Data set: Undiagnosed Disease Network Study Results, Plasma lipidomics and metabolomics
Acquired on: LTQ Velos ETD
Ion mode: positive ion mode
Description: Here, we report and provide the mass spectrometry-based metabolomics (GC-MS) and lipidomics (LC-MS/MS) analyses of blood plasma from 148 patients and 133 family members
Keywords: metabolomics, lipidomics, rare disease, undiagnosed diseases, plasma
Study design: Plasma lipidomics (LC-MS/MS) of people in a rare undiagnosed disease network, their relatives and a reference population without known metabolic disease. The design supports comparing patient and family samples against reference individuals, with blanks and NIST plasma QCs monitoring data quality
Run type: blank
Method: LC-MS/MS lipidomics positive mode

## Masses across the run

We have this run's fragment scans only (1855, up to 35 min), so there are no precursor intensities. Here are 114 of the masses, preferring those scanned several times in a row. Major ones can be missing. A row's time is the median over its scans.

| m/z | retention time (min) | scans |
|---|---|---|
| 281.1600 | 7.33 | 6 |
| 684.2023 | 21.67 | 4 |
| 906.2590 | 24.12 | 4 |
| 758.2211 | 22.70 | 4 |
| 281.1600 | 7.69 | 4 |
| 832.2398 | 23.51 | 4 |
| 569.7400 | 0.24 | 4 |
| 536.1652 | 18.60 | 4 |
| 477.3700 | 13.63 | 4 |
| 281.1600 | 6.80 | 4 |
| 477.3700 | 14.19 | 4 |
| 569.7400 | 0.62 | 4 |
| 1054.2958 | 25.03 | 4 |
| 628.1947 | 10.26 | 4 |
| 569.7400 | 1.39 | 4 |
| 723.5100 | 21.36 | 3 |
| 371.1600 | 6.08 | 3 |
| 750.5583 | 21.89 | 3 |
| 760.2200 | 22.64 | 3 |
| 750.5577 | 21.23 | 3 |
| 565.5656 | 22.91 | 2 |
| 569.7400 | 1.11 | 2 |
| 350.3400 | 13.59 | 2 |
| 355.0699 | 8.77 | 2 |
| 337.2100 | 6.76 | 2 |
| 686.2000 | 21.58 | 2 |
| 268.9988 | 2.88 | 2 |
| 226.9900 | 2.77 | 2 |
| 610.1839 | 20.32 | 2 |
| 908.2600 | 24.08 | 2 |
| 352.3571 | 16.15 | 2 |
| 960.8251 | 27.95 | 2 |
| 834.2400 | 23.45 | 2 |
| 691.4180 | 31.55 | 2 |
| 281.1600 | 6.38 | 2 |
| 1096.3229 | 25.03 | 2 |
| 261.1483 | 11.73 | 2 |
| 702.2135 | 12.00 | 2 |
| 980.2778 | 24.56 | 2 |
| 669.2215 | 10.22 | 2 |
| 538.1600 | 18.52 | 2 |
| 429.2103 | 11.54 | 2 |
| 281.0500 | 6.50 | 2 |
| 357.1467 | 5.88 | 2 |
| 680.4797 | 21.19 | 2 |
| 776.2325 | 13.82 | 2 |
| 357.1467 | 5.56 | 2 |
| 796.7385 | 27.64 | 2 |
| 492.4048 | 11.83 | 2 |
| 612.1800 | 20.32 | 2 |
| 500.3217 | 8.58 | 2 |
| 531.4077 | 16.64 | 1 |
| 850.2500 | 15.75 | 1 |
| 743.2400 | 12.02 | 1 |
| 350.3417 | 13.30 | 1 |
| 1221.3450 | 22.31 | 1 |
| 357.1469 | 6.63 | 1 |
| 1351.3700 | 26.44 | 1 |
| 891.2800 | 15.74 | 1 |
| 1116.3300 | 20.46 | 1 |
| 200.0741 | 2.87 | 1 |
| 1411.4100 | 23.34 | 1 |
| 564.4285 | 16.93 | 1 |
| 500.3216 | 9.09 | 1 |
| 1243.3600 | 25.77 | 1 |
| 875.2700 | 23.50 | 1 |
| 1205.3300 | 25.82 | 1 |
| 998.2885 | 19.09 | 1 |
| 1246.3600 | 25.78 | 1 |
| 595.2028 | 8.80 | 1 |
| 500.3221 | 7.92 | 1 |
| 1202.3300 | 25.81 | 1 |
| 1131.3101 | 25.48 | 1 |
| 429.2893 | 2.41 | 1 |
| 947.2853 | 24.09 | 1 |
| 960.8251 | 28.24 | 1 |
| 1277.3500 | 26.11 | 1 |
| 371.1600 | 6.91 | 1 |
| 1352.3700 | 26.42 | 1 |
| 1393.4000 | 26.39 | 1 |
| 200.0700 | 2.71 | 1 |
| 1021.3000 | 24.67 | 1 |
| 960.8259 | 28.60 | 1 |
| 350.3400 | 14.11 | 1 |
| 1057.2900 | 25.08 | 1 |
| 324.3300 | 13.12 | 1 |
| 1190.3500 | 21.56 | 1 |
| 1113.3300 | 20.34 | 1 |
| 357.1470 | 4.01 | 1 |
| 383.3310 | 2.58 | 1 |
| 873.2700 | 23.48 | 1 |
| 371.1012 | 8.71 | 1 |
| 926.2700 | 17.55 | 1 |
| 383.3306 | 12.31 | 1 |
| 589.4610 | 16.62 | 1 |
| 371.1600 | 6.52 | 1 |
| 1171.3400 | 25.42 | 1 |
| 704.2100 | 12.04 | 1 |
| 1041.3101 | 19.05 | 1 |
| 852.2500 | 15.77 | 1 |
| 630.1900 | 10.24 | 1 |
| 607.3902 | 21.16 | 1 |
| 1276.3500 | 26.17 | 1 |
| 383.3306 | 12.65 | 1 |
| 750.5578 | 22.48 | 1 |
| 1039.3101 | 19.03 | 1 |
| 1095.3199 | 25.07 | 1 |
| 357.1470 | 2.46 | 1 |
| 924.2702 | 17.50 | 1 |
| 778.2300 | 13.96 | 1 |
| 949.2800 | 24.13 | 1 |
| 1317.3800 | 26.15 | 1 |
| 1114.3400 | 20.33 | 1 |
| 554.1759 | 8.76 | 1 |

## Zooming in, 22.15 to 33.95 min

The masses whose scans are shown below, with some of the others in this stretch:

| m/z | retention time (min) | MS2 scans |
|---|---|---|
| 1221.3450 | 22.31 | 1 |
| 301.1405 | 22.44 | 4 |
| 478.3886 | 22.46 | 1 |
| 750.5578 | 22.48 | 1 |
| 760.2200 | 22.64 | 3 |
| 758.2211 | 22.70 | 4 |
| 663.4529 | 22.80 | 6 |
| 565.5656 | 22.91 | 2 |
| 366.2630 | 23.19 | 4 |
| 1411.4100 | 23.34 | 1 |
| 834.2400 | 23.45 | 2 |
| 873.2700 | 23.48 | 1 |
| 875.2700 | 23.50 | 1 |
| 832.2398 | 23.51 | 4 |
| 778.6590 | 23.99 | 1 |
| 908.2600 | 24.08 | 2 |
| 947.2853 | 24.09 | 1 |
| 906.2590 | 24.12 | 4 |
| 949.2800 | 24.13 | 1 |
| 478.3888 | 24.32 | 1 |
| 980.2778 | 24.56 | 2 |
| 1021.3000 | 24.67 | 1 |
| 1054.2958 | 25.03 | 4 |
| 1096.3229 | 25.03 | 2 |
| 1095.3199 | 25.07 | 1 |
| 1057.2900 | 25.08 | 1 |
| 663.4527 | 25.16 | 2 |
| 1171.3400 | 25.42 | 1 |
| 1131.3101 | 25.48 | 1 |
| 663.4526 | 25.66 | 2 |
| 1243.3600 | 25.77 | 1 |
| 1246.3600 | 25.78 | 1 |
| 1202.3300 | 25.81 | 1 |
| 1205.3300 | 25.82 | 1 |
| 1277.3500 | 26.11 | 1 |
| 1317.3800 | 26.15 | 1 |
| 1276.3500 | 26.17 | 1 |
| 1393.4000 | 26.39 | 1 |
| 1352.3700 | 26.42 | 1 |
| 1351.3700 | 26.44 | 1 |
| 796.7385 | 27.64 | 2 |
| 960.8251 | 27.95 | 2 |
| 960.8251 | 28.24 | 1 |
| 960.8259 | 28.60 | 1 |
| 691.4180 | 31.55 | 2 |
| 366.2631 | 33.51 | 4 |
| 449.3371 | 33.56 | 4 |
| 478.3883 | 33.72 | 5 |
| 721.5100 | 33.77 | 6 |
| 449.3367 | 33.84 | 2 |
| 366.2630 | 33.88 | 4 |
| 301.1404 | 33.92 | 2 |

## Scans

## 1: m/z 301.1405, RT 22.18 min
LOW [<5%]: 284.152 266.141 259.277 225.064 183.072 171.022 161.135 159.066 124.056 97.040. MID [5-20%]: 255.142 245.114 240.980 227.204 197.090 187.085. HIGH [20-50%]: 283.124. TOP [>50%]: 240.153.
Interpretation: The ion is C16H22NaO4+. Another ion of the same compound would help confirm this. Much of the strong signal is not assigned to this ion.

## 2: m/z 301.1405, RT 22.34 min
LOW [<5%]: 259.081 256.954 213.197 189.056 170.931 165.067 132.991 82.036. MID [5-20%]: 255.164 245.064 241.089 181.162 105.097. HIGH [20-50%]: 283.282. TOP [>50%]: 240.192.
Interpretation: Best ion formula, uncertain: C16H22NaO4+. Another ion of the same compound would help confirm this. Much of the strong signal is not assigned to this ion.

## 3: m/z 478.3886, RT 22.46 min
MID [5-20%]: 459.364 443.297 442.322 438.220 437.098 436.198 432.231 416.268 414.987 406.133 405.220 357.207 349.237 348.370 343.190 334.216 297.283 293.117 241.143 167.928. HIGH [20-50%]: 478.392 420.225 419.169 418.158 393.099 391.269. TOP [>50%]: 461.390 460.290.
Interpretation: Best ion formula, uncertain: C29H52NO4+. Much of the strong signal is not assigned to this ion.

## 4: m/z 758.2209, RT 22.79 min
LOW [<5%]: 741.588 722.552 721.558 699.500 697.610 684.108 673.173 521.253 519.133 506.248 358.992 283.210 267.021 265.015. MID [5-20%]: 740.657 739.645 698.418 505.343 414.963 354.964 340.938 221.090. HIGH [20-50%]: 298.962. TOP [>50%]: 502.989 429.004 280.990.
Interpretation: Likely siloxane background ion. This scan alone may not settle the call. Estimated probability 0.93.

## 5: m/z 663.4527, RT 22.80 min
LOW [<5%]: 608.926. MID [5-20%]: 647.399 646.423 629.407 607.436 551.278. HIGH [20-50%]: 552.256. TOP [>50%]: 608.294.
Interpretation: The ion is C42H64O4P+. This scan alone may not settle the call. Much of the strong signal is not assigned to this ion.

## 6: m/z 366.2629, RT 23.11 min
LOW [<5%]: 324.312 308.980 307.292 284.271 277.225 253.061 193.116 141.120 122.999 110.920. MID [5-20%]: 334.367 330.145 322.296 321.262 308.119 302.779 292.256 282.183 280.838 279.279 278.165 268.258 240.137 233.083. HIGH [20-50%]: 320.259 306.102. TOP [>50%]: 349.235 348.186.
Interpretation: Best ion formula, uncertain: C21H36NO4+. Estimated probability 0.85.
Fragment ions: 349.235 C21H33O4+; 320.259 C20H34NO2+

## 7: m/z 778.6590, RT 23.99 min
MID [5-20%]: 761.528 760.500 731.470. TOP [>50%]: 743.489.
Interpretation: Best ion formula, uncertain: C44H91NO7P+. What was isolated is the M+2 isotope of that ion.

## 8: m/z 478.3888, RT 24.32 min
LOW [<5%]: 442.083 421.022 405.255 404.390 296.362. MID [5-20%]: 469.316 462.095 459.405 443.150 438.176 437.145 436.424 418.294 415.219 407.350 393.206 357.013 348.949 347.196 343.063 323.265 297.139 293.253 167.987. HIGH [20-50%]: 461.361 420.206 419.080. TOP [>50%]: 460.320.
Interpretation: Best ion formula, uncertain: C29H52NO4+. Much of the strong signal is not assigned to this ion.

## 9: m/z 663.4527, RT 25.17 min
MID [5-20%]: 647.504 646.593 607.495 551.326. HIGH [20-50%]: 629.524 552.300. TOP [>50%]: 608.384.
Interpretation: The ion is C42H64O4P+. This scan alone may not settle the call. Much of the strong signal is not assigned to this ion.

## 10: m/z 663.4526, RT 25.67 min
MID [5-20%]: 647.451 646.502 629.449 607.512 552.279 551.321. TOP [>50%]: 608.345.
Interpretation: The ion is C42H64O4P+. This scan alone may not settle the call. Much of the strong signal is not assigned to this ion.

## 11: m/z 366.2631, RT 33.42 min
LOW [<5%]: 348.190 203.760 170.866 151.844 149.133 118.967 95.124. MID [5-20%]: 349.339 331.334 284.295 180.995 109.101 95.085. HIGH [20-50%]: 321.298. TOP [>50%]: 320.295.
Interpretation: Best ion formula, uncertain: C21H36NO4+. This scan alone may not settle the call.

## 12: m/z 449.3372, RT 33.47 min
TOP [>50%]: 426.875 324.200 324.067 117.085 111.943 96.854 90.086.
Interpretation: Best ion formula, uncertain: C26H45N2O4+. This scan alone may not settle the call.

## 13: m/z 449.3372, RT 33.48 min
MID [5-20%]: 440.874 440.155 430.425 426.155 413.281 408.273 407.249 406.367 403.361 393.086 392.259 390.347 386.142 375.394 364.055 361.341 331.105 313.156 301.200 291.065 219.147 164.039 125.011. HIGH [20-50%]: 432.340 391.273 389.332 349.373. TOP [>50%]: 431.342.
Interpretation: Best ion formula, uncertain: C26H45N2O4+. This scan alone may not settle the call. Much of the strong signal is not assigned to this ion.

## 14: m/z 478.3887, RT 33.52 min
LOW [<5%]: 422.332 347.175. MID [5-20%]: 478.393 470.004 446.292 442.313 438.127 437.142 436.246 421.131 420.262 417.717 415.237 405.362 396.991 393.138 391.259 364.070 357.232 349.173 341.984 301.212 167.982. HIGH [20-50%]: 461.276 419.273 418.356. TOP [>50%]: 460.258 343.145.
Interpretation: Best ion formula, uncertain: C29H52NO4+. This scan alone may not settle the call. Much of the strong signal is not assigned to this ion.

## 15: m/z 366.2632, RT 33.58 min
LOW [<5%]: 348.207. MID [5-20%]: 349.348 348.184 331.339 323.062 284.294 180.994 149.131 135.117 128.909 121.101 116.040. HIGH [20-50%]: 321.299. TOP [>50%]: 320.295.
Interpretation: Best ion formula, uncertain: C21H36NO4+. This scan alone may not settle the call.

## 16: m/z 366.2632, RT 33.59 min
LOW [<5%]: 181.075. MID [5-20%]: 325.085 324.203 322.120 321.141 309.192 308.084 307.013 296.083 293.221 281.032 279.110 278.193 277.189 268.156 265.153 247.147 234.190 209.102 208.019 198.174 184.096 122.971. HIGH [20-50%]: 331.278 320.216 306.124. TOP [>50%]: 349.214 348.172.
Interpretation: Best ion formula, uncertain: C21H36NO4+. This scan alone may not settle the call. Much of the strong signal is not assigned to this ion.

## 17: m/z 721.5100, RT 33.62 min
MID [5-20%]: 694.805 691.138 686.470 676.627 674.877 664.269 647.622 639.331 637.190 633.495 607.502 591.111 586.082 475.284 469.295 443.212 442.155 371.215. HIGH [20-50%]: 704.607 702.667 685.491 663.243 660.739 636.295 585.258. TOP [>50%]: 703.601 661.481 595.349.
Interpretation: Mass differences fit H2O + NH3 to 686.470, 2 H2O to 685.491. Formula: undetermined. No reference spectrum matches.

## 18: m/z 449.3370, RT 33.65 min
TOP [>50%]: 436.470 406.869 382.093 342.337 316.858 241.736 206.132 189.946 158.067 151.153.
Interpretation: Best ion formula, uncertain: C26H45N2O4+. This scan alone may not settle the call.

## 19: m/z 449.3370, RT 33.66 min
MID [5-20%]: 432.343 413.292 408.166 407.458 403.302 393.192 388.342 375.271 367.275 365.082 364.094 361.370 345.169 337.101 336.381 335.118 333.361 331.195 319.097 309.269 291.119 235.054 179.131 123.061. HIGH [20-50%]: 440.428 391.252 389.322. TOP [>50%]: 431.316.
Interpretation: Best ion formula, uncertain: C26H45N2O4+. This scan alone may not settle the call. Much of the strong signal is not assigned to this ion.

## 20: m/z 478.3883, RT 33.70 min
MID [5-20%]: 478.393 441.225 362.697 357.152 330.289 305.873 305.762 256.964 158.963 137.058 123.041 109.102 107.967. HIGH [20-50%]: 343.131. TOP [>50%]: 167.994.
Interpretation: Best ion formula, uncertain: C29H52NO4+. This scan alone may not settle the call.

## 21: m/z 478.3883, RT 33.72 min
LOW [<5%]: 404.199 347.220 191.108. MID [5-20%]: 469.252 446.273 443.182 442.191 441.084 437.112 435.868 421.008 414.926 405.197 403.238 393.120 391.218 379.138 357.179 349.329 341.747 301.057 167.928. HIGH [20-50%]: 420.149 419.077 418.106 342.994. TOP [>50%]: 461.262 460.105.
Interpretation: Best ion formula, uncertain: C29H52NO4+. Much of the strong signal is not assigned to this ion.

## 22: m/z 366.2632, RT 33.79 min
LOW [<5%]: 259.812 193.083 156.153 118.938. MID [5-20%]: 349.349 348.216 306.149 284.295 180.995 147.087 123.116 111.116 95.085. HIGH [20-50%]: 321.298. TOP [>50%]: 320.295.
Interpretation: Best ion formula, uncertain: C21H36NO4+. This scan alone may not settle the call.

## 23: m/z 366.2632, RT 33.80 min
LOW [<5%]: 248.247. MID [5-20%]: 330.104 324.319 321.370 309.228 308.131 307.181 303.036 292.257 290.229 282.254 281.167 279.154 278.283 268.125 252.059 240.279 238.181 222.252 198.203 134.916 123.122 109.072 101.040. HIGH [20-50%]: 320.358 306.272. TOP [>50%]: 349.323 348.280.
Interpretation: Best ion formula, uncertain: C21H36NO4+. This scan alone may not settle the call. Much of the strong signal is not assigned to this ion.

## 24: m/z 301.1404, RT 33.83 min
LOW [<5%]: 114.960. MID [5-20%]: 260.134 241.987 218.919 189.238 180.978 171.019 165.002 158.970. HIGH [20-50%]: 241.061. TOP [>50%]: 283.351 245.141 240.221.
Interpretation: Best ion formula, uncertain: C16H22NaO4+. This scan alone may not settle the call. Much of the strong signal is not assigned to this ion.

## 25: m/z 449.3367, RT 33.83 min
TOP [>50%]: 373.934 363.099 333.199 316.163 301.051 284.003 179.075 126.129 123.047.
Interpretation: Best ion formula, uncertain: C26H45N2O4+. This scan alone may not settle the call.

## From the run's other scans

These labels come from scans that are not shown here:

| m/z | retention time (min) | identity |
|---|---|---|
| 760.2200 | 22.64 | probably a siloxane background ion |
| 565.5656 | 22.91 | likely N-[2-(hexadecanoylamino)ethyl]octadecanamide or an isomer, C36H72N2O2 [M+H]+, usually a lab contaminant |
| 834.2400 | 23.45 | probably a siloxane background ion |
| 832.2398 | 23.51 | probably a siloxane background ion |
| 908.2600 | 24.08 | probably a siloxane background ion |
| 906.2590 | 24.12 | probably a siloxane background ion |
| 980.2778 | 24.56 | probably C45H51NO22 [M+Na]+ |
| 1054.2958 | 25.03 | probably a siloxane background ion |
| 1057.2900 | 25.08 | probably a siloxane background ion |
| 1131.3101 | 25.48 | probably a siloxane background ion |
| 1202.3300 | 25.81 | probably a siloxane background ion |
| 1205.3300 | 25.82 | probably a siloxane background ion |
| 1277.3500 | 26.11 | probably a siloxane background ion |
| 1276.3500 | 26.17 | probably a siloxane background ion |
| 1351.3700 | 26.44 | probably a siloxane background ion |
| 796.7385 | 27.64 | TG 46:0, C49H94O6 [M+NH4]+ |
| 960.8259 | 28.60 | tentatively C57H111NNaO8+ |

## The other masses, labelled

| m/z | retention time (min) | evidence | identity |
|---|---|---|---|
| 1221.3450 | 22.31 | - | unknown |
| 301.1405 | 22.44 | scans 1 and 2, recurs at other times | probably C16H22NaO4+ (the spectrum may be mixed) (perhaps background, or a peak's tail) |
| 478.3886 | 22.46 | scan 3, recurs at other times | tentatively C29H52NO4+ (the spectrum may be mixed) (perhaps background, or a peak's tail) |
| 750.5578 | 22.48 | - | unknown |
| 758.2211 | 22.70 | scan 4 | probably a siloxane background ion |
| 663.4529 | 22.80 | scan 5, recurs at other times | probably C42H64O4P+ (the spectrum may be mixed) (perhaps background, or a peak's tail) |
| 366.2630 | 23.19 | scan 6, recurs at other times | tentatively C21H36NO4+ (perhaps background, or a peak's tail) |
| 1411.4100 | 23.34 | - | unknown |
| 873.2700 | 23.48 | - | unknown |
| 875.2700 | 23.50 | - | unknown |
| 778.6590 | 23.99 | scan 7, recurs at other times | perhaps an isotope peak of C44H91NO7P+ (perhaps background, or a peak's tail) |
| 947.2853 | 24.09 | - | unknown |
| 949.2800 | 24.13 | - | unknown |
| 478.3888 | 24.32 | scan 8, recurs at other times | tentatively C29H52NO4+ (the spectrum may be mixed) (perhaps background, or a peak's tail) |
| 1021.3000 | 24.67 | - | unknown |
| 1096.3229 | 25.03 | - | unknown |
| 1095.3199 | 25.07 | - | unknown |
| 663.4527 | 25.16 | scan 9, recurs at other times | probably C42H64O4P+ (the spectrum may be mixed) (perhaps background, or a peak's tail) |
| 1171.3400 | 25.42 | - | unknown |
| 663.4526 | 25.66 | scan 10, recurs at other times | probably C42H64O4P+ (the spectrum may be mixed) (perhaps background, or a peak's tail) |
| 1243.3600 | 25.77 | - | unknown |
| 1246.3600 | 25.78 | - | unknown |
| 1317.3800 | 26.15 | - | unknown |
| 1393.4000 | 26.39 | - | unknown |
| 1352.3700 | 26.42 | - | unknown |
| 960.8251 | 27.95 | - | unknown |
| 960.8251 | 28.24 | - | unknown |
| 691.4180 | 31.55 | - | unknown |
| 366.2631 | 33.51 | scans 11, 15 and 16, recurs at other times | tentatively C21H36NO4+ (perhaps background, or a peak's tail) |
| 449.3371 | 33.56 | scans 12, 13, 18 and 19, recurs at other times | tentatively C26H45N2O4+ (perhaps background, or a peak's tail) |
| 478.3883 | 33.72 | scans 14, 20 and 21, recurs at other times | tentatively C29H52NO4+ (the spectrum may be mixed) (perhaps background, or a peak's tail) |
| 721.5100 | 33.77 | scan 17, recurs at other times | unknown (perhaps background, or a peak's tail) |
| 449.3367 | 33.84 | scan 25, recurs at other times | tentatively C26H45N2O4+ (perhaps background, or a peak's tail) |
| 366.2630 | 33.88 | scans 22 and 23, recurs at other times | tentatively C21H36NO4+ (perhaps background, or a peak's tail) |
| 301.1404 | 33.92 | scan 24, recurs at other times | tentatively C16H22NaO4+ (the spectrum may be mixed) (perhaps background, or a peak's tail) |